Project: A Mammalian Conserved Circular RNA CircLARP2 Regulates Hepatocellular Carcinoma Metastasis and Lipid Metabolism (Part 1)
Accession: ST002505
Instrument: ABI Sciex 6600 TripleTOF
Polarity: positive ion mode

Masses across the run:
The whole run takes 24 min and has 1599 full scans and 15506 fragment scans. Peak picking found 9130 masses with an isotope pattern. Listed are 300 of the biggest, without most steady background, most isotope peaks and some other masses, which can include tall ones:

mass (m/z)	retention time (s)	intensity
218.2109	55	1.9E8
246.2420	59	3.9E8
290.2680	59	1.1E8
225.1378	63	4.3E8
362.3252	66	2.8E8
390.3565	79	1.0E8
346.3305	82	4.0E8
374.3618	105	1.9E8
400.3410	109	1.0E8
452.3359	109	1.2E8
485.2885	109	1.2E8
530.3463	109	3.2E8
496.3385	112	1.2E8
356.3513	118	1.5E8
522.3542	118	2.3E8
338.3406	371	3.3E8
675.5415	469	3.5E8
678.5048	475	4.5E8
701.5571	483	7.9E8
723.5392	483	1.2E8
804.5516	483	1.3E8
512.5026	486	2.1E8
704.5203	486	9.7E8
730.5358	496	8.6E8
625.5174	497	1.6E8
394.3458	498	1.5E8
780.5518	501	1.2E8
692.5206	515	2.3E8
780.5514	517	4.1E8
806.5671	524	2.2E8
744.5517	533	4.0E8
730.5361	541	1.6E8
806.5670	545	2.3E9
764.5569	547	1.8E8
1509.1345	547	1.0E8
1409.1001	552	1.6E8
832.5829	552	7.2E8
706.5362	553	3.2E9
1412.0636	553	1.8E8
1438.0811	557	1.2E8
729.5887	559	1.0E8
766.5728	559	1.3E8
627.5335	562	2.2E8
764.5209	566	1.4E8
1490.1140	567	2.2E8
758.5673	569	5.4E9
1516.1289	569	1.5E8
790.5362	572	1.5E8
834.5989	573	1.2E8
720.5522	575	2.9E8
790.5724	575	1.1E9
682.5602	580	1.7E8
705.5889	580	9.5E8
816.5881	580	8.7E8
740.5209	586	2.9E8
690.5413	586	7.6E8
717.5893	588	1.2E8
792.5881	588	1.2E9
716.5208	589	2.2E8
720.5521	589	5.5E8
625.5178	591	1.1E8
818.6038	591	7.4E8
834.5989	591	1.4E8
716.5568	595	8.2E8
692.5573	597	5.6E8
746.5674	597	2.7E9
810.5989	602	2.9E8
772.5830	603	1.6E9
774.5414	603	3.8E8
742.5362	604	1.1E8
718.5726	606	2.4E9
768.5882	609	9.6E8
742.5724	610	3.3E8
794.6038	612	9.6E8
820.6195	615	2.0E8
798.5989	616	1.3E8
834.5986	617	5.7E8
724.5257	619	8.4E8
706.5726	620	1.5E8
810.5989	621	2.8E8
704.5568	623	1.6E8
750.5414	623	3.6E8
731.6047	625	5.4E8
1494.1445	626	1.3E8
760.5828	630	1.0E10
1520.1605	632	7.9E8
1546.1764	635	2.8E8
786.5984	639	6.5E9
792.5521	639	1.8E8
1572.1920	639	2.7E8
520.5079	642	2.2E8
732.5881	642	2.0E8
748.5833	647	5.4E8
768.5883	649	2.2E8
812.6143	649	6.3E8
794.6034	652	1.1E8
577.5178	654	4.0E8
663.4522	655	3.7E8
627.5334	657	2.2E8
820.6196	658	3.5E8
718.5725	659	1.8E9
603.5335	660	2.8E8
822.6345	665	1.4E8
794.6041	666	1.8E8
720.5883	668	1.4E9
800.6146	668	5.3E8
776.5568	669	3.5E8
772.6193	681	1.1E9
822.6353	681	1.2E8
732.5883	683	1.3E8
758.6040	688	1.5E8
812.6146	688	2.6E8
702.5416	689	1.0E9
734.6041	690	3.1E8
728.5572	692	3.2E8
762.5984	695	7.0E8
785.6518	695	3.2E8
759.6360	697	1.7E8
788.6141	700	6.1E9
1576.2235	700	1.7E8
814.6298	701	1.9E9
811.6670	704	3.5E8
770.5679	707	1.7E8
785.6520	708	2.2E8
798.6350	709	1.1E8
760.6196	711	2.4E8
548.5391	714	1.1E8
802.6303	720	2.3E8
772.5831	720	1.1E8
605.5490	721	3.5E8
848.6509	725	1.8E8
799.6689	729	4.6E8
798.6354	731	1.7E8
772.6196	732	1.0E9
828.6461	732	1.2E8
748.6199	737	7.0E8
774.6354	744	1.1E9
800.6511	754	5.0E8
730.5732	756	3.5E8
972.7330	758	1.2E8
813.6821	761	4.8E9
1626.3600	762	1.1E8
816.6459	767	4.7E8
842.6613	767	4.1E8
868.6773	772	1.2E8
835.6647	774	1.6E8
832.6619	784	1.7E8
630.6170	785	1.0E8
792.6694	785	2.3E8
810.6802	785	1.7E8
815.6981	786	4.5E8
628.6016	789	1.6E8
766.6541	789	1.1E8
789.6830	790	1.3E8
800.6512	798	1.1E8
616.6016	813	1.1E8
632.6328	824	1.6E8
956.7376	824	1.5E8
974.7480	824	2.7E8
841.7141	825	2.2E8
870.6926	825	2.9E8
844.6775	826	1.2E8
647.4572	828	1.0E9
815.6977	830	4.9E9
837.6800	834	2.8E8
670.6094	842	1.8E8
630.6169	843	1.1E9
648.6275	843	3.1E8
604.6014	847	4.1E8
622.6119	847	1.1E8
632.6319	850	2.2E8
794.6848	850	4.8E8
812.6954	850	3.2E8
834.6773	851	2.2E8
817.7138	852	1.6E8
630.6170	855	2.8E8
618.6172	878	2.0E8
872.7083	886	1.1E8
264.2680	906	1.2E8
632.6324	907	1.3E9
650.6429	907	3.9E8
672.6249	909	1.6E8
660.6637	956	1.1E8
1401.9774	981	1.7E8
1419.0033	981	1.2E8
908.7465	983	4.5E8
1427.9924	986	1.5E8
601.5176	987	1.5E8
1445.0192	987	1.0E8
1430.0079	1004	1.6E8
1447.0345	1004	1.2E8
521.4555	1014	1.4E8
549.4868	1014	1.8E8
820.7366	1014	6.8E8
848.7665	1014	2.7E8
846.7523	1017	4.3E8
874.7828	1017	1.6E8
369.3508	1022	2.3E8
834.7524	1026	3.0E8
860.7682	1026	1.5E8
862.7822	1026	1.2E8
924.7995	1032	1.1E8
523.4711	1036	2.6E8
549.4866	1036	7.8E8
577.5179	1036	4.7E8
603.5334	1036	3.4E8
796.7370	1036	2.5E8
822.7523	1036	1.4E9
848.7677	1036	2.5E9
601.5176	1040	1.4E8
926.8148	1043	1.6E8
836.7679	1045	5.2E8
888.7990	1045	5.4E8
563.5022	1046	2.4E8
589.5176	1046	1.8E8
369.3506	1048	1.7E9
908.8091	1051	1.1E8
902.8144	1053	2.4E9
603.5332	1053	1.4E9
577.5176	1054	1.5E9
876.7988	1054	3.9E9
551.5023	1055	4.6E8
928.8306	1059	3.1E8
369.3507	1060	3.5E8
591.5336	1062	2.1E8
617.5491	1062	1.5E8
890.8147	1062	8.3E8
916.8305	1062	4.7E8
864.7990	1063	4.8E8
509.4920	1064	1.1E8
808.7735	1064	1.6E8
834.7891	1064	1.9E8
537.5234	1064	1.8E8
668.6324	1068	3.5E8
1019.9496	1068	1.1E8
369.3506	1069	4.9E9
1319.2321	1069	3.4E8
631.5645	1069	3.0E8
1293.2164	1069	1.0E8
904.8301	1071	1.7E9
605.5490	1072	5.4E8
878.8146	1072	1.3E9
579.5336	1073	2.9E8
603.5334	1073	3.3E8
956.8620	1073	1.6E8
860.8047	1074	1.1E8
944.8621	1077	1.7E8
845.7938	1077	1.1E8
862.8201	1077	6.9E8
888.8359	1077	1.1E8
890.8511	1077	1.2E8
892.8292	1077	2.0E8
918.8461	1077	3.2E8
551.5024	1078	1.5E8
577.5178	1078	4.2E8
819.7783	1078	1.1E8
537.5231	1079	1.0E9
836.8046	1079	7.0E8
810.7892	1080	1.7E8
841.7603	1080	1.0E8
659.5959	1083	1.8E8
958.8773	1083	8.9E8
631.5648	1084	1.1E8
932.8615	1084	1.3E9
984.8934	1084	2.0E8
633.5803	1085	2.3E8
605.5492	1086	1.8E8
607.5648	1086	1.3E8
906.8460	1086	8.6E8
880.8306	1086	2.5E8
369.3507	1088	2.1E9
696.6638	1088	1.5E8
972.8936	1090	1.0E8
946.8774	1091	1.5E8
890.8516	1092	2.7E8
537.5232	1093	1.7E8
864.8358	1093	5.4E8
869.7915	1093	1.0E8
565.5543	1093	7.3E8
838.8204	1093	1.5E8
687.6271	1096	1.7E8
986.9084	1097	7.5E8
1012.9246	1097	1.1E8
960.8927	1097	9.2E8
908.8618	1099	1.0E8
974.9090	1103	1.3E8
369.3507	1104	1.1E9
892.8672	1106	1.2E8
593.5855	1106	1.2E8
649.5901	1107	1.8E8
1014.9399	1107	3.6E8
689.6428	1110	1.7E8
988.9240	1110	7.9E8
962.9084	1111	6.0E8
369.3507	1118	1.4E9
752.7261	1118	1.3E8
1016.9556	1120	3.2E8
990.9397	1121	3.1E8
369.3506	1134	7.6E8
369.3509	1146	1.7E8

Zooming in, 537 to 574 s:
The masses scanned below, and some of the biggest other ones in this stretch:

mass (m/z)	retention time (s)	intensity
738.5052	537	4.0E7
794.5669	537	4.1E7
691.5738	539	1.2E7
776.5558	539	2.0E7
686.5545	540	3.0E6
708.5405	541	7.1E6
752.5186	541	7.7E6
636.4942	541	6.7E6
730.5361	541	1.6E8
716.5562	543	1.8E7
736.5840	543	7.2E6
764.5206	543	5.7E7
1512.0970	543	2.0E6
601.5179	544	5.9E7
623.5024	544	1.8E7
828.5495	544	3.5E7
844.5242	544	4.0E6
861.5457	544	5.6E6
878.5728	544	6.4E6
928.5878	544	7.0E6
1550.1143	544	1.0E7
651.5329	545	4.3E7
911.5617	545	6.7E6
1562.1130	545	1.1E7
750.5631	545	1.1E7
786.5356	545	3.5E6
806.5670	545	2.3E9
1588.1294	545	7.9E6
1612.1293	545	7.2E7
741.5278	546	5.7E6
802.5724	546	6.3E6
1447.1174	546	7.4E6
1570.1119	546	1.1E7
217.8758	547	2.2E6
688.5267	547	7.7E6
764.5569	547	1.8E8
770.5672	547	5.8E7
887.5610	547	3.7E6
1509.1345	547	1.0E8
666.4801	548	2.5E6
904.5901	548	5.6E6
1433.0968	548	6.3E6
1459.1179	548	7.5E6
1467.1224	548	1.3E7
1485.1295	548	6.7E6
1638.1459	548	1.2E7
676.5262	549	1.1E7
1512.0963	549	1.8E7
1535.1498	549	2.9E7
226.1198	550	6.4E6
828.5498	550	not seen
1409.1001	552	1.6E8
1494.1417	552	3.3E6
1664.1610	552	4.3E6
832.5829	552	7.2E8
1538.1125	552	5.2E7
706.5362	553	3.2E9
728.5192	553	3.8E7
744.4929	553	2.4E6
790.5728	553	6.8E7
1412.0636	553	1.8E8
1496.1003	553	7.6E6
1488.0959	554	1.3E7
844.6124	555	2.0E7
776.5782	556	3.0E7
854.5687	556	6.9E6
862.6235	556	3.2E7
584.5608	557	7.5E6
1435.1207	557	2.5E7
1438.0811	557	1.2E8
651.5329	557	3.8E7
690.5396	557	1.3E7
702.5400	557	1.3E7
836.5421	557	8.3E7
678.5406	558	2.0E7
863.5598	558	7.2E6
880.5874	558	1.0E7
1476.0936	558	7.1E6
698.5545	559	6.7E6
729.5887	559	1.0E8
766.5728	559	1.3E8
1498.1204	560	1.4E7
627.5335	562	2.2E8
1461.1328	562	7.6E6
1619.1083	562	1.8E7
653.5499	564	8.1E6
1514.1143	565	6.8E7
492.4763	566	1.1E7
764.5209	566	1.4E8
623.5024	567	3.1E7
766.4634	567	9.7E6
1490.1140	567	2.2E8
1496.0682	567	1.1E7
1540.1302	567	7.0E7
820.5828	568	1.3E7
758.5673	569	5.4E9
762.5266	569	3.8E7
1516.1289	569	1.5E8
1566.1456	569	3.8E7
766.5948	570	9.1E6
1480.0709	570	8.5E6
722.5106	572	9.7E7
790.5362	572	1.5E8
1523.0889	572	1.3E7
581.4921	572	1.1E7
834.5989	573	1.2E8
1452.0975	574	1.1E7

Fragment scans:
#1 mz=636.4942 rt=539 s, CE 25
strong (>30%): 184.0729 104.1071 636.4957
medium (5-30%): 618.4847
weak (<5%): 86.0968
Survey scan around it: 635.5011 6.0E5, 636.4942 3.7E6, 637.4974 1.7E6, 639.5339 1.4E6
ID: Tentatively the lipid LPC 26:0 (C34H70NO7P, [M+H]+).
Peak assignments:
- 86.0968 C5H12N+
- 104.1071 C5H14NO+
- 184.0729 C5H15NO4P+
- 618.4847 C34H69NO6P+ (H2O lost)
- 636.4957 C34H71NO7P+ precursor

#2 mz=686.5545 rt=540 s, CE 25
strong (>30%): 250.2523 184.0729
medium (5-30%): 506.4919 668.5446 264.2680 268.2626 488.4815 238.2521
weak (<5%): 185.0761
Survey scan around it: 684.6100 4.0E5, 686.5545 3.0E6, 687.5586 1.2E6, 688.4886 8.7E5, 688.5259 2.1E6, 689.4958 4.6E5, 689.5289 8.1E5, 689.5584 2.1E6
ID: Precursor loses H2O to 668.5446, C6H12O6 to 506.4919.

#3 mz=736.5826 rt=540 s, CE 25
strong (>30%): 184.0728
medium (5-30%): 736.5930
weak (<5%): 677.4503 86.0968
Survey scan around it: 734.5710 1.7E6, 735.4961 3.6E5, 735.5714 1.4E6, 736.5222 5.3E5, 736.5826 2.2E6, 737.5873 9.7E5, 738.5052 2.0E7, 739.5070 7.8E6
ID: Tentatively the lipid PC O-32:0;O (C40H82NO8P, [M+H]+).
Peak assignments:
- 184.0728 C5H15NO4P+
- 736.5930 C40H83NO8P+ precursor

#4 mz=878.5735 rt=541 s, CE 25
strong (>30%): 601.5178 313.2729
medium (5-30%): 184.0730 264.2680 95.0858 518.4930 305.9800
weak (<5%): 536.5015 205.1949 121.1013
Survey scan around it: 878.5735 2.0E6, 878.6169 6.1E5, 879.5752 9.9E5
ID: Ion formula probably C45H85NO13P+. Another ion of the same compound would help confirm this.
Peak assignments:
- 95.0858 C7H11+
- 121.1013 C9H13+
- 184.0730 C5H15NO4P+
- 205.1949 C15H25+
- 264.2680 C18H34N+
- 313.2729 C19H37O3+
- 518.4930 C34H64NO2+
- 601.5178 C39H69O4+

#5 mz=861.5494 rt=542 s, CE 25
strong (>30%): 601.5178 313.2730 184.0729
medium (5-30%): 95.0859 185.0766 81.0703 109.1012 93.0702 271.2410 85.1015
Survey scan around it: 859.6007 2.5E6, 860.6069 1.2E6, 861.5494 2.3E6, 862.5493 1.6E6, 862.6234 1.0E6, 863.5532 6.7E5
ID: Fragments with one fitting formula: 109.1012 C8H13+, 95.0859 C7H11+, 93.0702 C7H9+, 85.1015 C6H13+, 81.0703 C6H9+.

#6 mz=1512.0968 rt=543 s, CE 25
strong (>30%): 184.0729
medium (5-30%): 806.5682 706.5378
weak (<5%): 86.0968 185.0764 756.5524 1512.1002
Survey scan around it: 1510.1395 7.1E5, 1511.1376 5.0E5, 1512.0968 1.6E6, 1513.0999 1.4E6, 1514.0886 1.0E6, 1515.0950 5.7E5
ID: [2M+H]+ of C42H78NO8P; a weak lead is PE-NMe(16:0/20:3(8Z,11Z,14Z)), CCCCCC=CCC=CCC=CCCCCCCC(=O)OC(COC(=O)CCCCCCCCCCCCCCC)COP(=O)(O)OCCNC or something close to it. Likely class: Glycerophospholipids. Another ion of the same compound would help confirm this.
Peak assignments:
- 184.0729 C5H15NO4P+
- 1512.1002 C84H157N2O16P2+ precursor

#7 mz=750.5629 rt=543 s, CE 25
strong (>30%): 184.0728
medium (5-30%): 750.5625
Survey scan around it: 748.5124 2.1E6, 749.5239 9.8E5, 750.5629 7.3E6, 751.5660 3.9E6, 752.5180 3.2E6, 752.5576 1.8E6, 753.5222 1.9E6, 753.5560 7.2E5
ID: The ion is C40H81NO9P+.
Peak assignments:
- 184.0728 C5H15NO4P+
- 750.5625 C40H81NO9P+ precursor

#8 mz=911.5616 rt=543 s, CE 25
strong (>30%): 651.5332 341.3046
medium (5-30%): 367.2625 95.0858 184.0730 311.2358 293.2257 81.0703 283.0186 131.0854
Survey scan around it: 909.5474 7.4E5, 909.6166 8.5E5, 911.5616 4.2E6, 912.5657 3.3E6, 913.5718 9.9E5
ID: Likely the lipid PI 40:6 (C49H83O13P, [M+H]+).
Peak assignments:
- 81.0703 C6H9+
- 95.0858 C7H11+
- 131.0854 C10H11+
- 293.2257 C22H29+
- 311.2358 C15H36O4P+
- 341.3046 C21H41O3+
- 367.2625 C25H35O2+

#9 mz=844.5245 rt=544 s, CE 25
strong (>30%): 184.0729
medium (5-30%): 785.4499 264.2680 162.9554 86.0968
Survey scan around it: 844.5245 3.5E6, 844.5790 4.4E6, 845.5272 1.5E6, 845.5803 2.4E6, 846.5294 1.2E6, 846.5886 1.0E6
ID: Likely the lipid PC 38:6 (C46H80NO8P, [M+K]+). Another ion of the same compound would help confirm this. The spectrum may be mixed.
Peak assignments:
- 86.0968 C5H12N+
- 162.9554 C2H5KO4P+
- 264.2680 C18H34N+
- 785.4499 C43H71KO8P+ (C3H9N lost)

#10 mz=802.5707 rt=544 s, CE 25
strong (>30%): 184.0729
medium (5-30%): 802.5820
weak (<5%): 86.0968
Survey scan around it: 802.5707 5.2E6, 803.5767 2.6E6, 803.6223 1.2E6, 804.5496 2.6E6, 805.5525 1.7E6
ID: Ion formula probably C47H81NO7P+. Likely class: Glycerophospholipids.
Peak assignments:
- 86.0968 C5H12N+
- 184.0729 C5H15NO4P+
- 802.5820 C47H81NO7P+ precursor

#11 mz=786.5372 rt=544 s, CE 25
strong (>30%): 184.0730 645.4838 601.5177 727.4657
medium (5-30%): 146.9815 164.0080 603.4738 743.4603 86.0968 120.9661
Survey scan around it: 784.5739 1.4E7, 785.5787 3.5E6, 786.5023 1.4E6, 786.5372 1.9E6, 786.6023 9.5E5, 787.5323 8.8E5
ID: Ion formula probably C44H78NNaO7P+. This scan alone may not settle the call. The spectrum may be mixed.
Peak assignments:
- 86.0968 C5H12N+
- 146.9815 C2H5NaO4P+
- 164.0080 C2H8NNaO4P+
- 727.4657 C41H69NaO7P+ (C3H9N lost)

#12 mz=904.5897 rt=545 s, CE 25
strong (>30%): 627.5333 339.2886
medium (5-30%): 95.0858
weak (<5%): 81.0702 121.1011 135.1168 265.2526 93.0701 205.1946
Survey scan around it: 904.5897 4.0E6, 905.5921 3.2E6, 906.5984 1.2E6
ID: phosphatidylinositol; PI 38:4; C47H83O13P; [M+NH4]+. Only the total of carbons and double bonds is known.
Peak assignments:
- 95.0858 C7H11+
- 339.2886 C21H39O3+
- 627.5333 C41H71O4+

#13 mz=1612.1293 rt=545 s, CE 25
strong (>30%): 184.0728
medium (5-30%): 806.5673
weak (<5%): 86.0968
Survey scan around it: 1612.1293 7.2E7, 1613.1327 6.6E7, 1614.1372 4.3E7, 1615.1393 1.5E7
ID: Comes out with scan 9, and together they fit one molecule, C46H80NO8P, as [M+K]+ there and [2M+H]+ here. Tentatively the lipid PC 38:6 (C46H80NO8P, [2M+H]+). Another ion of the same compound would help confirm this.
Peak assignments:
- 86.0968 C5H12N+
- 184.0728 C5H15NO4P+

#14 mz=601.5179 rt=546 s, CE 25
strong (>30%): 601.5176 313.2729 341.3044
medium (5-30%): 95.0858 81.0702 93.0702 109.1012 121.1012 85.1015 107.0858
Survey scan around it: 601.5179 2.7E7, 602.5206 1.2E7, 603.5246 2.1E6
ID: Ion formula probably C39H69O4+.
Peak assignments:
- 81.0702 C6H9+
- 85.1015 C6H13+
- 93.0702 C7H9+
- 95.0858 C7H11+
- 107.0858 C8H11+
- 109.1012 C8H13+
- 121.1012 C9H13+
- 313.2729 C19H37O3+
- 341.3044 C21H41O3+
- 601.5176 C39H69O4+ precursor

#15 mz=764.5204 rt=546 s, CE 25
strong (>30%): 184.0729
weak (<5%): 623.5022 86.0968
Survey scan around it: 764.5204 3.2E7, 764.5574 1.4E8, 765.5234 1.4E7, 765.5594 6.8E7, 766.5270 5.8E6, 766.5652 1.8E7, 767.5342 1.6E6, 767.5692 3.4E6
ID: Ion formula probably C43H75NO8P+.
Peak assignments:
- 184.0729 C5H15NO4P+

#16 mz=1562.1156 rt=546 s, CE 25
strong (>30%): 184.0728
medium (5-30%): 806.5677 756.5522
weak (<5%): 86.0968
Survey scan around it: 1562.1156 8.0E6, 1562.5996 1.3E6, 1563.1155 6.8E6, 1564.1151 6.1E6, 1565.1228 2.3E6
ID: Ion formula probably C86H160N2NaO16P2+.
Peak assignments:
- 86.0968 C5H12N+

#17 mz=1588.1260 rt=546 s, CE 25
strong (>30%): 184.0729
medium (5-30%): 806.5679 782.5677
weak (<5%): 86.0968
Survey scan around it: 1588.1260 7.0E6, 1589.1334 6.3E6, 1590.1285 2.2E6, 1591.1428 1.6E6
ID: Ion formula probably C90H161N2O16P2+.
Peak assignments:
- 86.0968 C5H12N+
- 184.0729 C5H15NO4P+

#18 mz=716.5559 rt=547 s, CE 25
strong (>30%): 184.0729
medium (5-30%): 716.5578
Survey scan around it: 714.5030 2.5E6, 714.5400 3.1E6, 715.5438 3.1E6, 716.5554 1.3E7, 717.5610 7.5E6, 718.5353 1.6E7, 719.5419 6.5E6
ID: Likely formula C40H78NO7P ([M+H]+, ion C40H79NO7P+). Likely class: Glycerophospholipids. This scan alone may not settle the call.
Peak assignments:
- 184.0729 C5H15NO4P+
- 716.5578 C40H79NO7P+ precursor

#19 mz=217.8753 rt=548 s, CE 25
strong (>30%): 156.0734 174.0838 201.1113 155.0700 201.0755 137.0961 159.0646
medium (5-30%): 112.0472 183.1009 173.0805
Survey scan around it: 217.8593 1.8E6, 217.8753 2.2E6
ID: Unassigned.

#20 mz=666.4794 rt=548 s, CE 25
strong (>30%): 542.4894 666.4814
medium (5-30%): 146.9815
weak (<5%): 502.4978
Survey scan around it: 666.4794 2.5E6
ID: Likely formula C36H70NO6P ([M+Na]+, ion C36H70NNaO6P+).
Structure candidates for C36H70NO6P [M+Na]+, most likely first:
- CCCCCCCCCCCCCC=CC(O)C(COP1(=O)OCCO1)NC(=O)CCCCCCCCCCCCCCC (in silico): 0.21
- not listed: 0.79
Peak assignments:
- 146.9815 C2H5NaO4P+
- 542.4894 C34H65NNaO2+
- 666.4814 C36H70NNaO6P+ precursor

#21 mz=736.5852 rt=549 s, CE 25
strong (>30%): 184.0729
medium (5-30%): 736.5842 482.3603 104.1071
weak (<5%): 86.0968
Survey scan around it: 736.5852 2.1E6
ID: Tentatively the lipid PC O-32:0;O (C40H82NO8P, [M+H]+).
Peak assignments:
- 86.0968 C5H12N+
- 104.1071 C5H14NO+
- 184.0729 C5H15NO4P+
- 482.3603 C24H53NO6P+
- 736.5842 C40H83NO8P+ precursor

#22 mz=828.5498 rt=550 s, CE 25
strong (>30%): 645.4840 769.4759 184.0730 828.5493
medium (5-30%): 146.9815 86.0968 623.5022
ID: Tentatively the lipid PC 38:6 (C46H80NO8P, [M+Na]+).
Peak assignments:
- 86.0968 C5H12N+
- 146.9815 C2H5NaO4P+
- 769.4759 C43H71NaO8P+ (C3H9N lost)
- 828.5493 C46H80NNaO8P+ precursor

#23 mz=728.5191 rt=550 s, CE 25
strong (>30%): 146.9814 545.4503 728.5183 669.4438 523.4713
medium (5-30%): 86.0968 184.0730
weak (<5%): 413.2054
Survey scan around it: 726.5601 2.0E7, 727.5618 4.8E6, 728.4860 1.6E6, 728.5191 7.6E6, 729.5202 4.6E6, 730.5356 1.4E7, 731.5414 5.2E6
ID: Likely formula C38H76NO8P ([M+Na]+, ion C38H76NNaO8P+). Likely class: Glycerophospholipids.
Peak assignments:
- 86.0968 C5H12N+
- 146.9814 C2H5NaO4P+
- 728.5183 C38H76NNaO8P+ precursor

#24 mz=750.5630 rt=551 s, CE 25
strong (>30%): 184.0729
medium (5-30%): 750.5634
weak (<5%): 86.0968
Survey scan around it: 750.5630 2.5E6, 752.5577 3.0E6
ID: The ion is C40H81NO9P+. Likely class: Glycerophospholipids.
Peak assignments:
- 184.0729 C5H15NO4P+
- 750.5634 C40H81NO9P+ precursor

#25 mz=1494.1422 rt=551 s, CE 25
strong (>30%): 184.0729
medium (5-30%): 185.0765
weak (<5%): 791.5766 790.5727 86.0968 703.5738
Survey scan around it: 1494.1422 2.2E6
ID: Tentatively the lipid PC O-32:0;O (C40H82NO8P, [2M+Na]+). Another ion of the same compound would help confirm this.

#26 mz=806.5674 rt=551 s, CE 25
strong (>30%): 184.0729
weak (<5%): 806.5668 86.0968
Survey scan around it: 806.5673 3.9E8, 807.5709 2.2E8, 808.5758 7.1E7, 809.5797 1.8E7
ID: Comes out with scan 9, and together they fit one molecule, C46H80NO8P, as [M+K]+ there and [M+H]+ here. Lipid PC 38:6 (C46H80NO8P, [M+H]+); chains and positions are not fixed.
Peak assignments:
- 86.0968 C5H12N+
- 184.0729 C5H15NO4P+
- 806.5668 C46H81NO8P+ precursor

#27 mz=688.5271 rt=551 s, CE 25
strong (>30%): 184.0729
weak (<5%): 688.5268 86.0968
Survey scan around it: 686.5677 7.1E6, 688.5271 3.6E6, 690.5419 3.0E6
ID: Lipid: PC O-30:2 (C38H74NO7P, [M+H]+).
Peak assignments:
- 184.0729 C5H15NO4P+
- 688.5268 C38H75NO7P+ precursor

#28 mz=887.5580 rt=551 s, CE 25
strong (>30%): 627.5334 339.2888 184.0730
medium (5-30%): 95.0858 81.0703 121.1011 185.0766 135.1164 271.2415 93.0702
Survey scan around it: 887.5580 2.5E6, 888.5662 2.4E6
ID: Appears at about the same time as scan 12, and together they fit one molecule, C47H83O13P, as [M+NH4]+ there and [M+H]+ here. From this scan alone: Fragments with one fitting formula: 135.1164 C10H15+, 121.1011 C9H13+, 95.0858 C7H11+, 93.0702 C7H9+, 81.0703 C6H9+.

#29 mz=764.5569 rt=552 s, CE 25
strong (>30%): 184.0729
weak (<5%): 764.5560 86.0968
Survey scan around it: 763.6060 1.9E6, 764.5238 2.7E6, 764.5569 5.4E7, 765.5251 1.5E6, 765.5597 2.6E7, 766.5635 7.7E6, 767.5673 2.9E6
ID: Likely formula C44H78NO7P ([M+H]+, ion C44H79NO7P+). Likely class: Glycerophospholipids.
Peak assignments:
- 184.0729 C5H15NO4P+
- 764.5560 C44H79NO7P+ precursor

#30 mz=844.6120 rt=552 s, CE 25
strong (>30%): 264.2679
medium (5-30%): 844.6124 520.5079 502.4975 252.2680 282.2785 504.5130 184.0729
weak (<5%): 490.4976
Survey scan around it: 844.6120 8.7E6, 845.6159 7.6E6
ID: Likely the lipid Hex2Cer 34:1;O2 (C46H87NO13, [M+H-H2O]+).
Peak assignments:
- 252.2680 C17H34N+
- 264.2679 C18H34N+
- 282.2785 C18H36NO+
- 502.4975 C34H64NO+
- 504.5130 C34H66NO+
- 520.5079 C34H66NO2+
- 844.6124 C46H86NO12+ precursor

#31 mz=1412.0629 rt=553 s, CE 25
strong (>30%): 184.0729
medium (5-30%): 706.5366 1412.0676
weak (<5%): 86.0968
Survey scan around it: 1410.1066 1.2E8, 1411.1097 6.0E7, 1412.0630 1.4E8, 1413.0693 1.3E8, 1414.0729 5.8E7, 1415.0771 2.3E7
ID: Elutes with scan 23, and together they fit one molecule, C38H76NO8P, as [M+Na]+ there and [2M+H]+ here. That would make the ion C76H153N2O16P2+.
Peak assignments:
- 184.0729 C5H15NO4P+
- 1412.0676 C76H153N2O16P2+ precursor

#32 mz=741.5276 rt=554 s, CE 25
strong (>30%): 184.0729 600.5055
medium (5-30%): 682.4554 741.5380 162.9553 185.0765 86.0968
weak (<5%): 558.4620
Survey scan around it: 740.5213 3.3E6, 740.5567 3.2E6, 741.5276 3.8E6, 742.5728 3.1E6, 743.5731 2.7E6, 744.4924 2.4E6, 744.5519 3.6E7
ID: Precursor loses C3H9N to 682.4554. Fragments with one fitting formula: 86.0968 C5H12N+.

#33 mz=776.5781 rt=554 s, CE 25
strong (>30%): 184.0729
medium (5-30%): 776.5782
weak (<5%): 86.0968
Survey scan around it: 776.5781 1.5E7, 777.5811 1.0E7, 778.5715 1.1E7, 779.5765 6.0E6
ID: Likely formula C42H82NO9P ([M+H]+, ion C42H83NO9P+). Likely class: Glycerophospholipids.
Peak assignments:
- 184.0729 C5H15NO4P+
- 776.5782 C42H83NO9P+ precursor

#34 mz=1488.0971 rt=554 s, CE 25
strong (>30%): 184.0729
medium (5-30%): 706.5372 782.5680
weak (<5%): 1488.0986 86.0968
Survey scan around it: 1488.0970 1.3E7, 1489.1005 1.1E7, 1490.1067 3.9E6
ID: Ion formula probably C82H157N2O16P2+.
Peak assignments:
- 184.0729 C5H15NO4P+
- 1488.0986 C82H157N2O16P2+ precursor

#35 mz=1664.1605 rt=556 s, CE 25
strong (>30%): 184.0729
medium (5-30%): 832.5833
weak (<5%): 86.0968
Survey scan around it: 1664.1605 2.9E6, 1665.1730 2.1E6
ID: Likely the lipid PC 40:7 (C48H82NO8P, [2M+H]+). Another ion of the same compound would help confirm this.
Peak assignments:
- 86.0968 C5H12N+
- 184.0729 C5H15NO4P+

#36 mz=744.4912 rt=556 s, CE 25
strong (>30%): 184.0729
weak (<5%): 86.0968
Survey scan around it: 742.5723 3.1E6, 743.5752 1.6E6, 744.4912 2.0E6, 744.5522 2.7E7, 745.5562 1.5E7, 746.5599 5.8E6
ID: Comes out with scan 23, and together they fit one molecule, C38H76NO8P, as [M+Na]+ there and [M+K]+ here. From this scan alone: Ion formula probably C41H72NNaO7P+. Another ion of the same compound would help confirm this. The spectrum may be mixed.

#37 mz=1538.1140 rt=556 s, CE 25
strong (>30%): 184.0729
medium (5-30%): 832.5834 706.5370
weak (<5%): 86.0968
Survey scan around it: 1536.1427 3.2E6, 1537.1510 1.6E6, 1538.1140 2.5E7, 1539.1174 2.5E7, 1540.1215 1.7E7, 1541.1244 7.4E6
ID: Tentatively the lipid PC 34:2 (C42H80NO8P, [2M+Na]+). Another ion of the same compound would help confirm this.

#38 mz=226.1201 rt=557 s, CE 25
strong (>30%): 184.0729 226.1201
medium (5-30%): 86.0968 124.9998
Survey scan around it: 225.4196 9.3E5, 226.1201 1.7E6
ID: Precursor loses C3H6 to 184.0729. Fragments with one fitting formula: 86.0968 C5H12N+. Ranked ion formulas (unconfirmed): C8H21NO4P+, score 0.34.

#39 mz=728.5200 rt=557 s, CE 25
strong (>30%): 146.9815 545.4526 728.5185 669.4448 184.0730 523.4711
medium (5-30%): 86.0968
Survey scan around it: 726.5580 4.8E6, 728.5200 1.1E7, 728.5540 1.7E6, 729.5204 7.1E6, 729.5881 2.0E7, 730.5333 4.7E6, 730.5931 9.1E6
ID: Likely formula C38H76NO8P ([M+Na]+, ion C38H76NNaO8P+). Likely class: Glycerophospholipids.
Peak assignments:
- 86.0968 C5H12N+
- 146.9815 C2H5NaO4P+
- 545.4526 C33H62NaO4+
- 728.5185 C38H76NNaO8P+ precursor

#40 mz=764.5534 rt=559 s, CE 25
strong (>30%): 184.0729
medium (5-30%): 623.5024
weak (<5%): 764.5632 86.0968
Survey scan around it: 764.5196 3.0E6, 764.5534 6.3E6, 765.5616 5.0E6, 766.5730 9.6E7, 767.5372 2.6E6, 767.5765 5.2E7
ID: Likely formula C44H78NO7P ([M+H]+, ion C44H79NO7P+). Likely class: Glycerophospholipids.
Peak assignments:
- 184.0729 C5H15NO4P+
- 764.5632 C44H79NO7P+ precursor

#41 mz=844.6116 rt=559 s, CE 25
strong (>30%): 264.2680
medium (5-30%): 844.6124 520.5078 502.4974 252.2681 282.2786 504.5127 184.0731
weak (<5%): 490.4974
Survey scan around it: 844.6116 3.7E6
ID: Likely the lipid Hex2Cer 34:1;O2 (C46H87NO13, [M+H-H2O]+).
Peak assignments:
- 252.2681 C17H34N+
- 264.2680 C18H34N+
- 282.2786 C18H36NO+
- 502.4974 C34H64NO+
- 504.5127 C34H66NO+
- 520.5078 C34H66NO2+
- 844.6124 C46H86NO12+ precursor

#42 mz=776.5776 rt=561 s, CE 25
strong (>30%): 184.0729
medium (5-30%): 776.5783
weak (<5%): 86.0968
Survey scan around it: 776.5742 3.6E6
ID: Likely formula C42H82NO9P ([M+H]+, ion C42H83NO9P+). Likely class: Glycerophospholipids.
Peak assignments:
- 184.0729 C5H15NO4P+
- 776.5783 C42H83NO9P+ precursor

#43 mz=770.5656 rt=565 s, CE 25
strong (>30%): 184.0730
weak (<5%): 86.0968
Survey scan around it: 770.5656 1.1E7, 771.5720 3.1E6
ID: Ion formula probably C43H81NO8P+.
Peak assignments:
- 184.0730 C5H15NO4P+

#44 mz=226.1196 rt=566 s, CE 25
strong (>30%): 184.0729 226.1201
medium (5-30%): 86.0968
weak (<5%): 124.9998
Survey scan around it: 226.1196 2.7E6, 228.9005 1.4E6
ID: Precursor loses C3H6 to 184.0729. Fragments with one fitting formula: 86.0968 C5H12N+. Ranked ion formulas (unconfirmed): C8H21NO4P+, score 0.32.

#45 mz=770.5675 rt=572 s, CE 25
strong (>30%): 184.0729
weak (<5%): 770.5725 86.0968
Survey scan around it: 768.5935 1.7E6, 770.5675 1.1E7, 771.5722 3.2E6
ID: Ion formula probably C43H81NO8P+.
Peak assignments:
- 184.0729 C5H15NO4P+
- 770.5725 C43H81NO8P+ precursor

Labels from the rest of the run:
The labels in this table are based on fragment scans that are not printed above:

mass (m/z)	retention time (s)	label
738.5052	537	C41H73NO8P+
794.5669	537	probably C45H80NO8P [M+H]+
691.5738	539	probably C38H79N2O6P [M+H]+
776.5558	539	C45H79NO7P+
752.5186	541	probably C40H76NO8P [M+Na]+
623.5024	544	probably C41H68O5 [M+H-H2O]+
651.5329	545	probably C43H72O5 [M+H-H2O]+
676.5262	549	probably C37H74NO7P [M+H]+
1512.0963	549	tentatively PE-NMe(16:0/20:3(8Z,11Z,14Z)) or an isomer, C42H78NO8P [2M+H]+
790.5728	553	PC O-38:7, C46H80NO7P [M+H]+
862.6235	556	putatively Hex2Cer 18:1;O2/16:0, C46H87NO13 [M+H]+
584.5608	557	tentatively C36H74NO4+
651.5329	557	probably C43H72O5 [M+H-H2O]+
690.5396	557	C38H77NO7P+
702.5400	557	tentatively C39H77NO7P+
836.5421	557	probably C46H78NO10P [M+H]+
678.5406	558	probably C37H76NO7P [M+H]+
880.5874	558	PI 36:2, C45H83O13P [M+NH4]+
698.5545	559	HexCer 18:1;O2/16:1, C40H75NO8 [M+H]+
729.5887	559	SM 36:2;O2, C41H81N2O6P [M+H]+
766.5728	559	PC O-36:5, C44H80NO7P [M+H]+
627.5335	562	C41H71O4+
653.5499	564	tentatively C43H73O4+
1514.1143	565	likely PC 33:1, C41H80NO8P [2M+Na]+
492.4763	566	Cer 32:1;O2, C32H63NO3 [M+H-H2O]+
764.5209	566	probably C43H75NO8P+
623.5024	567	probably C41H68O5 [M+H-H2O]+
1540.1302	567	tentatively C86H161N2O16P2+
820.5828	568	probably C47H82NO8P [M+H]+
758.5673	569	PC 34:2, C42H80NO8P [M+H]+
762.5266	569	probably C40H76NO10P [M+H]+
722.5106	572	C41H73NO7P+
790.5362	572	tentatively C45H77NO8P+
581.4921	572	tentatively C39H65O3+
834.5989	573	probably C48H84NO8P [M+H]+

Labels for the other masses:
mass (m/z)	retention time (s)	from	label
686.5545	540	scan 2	not assigned
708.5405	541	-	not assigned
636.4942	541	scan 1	tentatively LPC 26:0, C34H70NO7P [M+H]+
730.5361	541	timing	probably [M+H]+ of the molecule that gives 752.5186 (C40H76NO8P)
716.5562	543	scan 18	probably C40H78NO7P [M+H]+
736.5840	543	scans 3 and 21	tentatively PC O-32:0;O, C40H82NO8P [M+H]+
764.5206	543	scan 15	tentatively C43H75NO8P+
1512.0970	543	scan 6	tentatively PE-NMe(16:0/20:3(8Z,11Z,14Z)) or an isomer, C42H78NO8P [2M+H]+
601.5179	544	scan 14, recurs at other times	tentatively C39H69O4+ (perhaps background, or a peak's tail)
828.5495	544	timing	probably [M+Na]+ of the molecule that gives 806.5670 (PC 38:6)
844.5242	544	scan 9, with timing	probably [M+K]+ of the molecule that gives 806.5670 (PC 38:6)
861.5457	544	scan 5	not assigned
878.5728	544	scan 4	tentatively C45H85NO13P+
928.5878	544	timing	probably [M+NH4]+ of the molecule that gives 911.5617 (likely PI 40:6)
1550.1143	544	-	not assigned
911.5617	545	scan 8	likely PI 40:6, C49H83O13P [M+H]+
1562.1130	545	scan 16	tentatively C86H160N2NaO16P2+
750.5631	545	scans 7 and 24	C40H81NO9P+
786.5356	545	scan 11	tentatively C44H78NNaO7P+ (the spectrum may be mixed)
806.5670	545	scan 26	PC 38:6, C46H80NO8P [M+H]+
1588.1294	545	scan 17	tentatively C90H161N2O16P2+
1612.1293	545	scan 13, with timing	probably [2M+H]+ of the molecule that gives 806.5670 (PC 38:6)
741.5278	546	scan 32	not assigned
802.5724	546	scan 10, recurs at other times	tentatively C47H81NO7P+ (perhaps background, or a peak's tail)
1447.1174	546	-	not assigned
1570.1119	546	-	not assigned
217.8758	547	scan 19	not assigned
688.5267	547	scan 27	PC O-30:2, C38H74NO7P [M+H]+
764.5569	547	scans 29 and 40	probably C44H78NO7P [M+H]+
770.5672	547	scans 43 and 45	tentatively C43H81NO8P+
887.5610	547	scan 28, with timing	probably [M+H]+ of the molecule that gives 904.5901 (PI 38:4)
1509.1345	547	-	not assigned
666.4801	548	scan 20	probably C36H70NO6P [M+Na]+
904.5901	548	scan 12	PI 38:4, C47H83O13P [M+NH4]+
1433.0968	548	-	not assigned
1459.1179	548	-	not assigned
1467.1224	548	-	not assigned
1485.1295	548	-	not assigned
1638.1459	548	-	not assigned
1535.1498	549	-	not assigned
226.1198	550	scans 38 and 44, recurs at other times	not assigned (perhaps background, or a peak's tail)
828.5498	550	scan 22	tentatively PC 38:6, C46H80NO8P [M+Na]+ (not in the survey scan, so doubtful)
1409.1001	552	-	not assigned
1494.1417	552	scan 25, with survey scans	probably an isotope peak of 1493.1359, and not the ion that its scan alone suggests
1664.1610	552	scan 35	likely PC 40:7, C48H82NO8P [2M+H]+
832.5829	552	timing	probably [M+H]+ of the molecule that gives 1664.1610 (likely PC 40:7)
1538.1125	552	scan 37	tentatively PC 34:2, C42H80NO8P [2M+Na]+
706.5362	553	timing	probably [M+H]+ of the molecule that gives 728.5192 (C38H76NO8P)
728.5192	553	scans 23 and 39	probably C38H76NO8P [M+Na]+
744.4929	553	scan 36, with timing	tentatively C41H72NNaO7P+ (the spectrum may be mixed), though it may just be [M+K]+ of the molecule that gives 728.5192 (C38H76NO8P)
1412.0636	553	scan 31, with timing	probably [2M+H]+ of the molecule that gives 728.5192 (C38H76NO8P)
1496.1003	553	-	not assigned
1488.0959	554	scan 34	tentatively C82H157N2O16P2+
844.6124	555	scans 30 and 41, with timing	probably [M+H-H2O]+ of the molecule that gives 862.6235 (putatively Hex2Cer 18:1;O2/16:0)
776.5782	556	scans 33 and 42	probably C42H82NO9P [M+H]+
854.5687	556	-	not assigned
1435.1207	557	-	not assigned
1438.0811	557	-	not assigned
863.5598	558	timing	probably [M+H]+ of the molecule that gives 880.5874 (PI 36:2)
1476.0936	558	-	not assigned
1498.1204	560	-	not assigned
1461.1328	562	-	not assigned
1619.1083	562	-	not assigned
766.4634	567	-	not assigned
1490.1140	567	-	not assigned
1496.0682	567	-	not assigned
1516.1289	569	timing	probably [2M+H]+ of the molecule that gives 758.5673 (PC 34:2)
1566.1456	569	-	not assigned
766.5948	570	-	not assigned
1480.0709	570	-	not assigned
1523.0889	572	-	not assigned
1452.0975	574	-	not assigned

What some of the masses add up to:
- At 541 s, 2 masses probably come from one molecule, C40H76NO8P: 752.5186 [M+Na]+ and 730.5361 [M+H]+.
- At 545 s, 2 masses probably come from one molecule, likely PI 40:6 (C49H83O13P): 911.5617 [M+H]+ and 928.5878 [M+NH4]+.
- At 545 s, 4 masses probably come from one molecule, PC 38:6 (C46H80NO8P): 806.5670 [M+H]+, 828.5495 [M+Na]+, 844.5242 [M+K]+ and 1612.1293 [2M+H]+.
- At 548 s, 2 masses probably come from one molecule, PI 38:4 (C47H83O13P): 904.5901 [M+NH4]+ and 887.5610 [M+H]+.
- At 552 s, 2 masses probably come from one molecule, likely PC 40:7 (C48H82NO8P): 1664.1610 [2M+H]+ and 832.5829 [M+H]+.
- At 553 s, 3 masses probably come from one molecule, C38H76NO8P: 728.5192 [M+Na]+, 706.5362 [M+H]+ and 1412.0636 [2M+H]+.
- At 556 s, 2 masses probably come from one molecule, putatively Hex2Cer 18:1;O2/16:0 (C46H87NO13): 862.6235 [M+H]+ and 844.6124 [M+H-H2O]+.
- At 558 s, 2 masses probably come from one molecule, PI 36:2 (C45H83O13P): 880.5874 [M+NH4]+ and 863.5598 [M+H]+.
- At 569 s, 2 masses probably come from one molecule, PC 34:2 (C42H80NO8P): 758.5673 [M+H]+ and 1516.1289 [2M+H]+.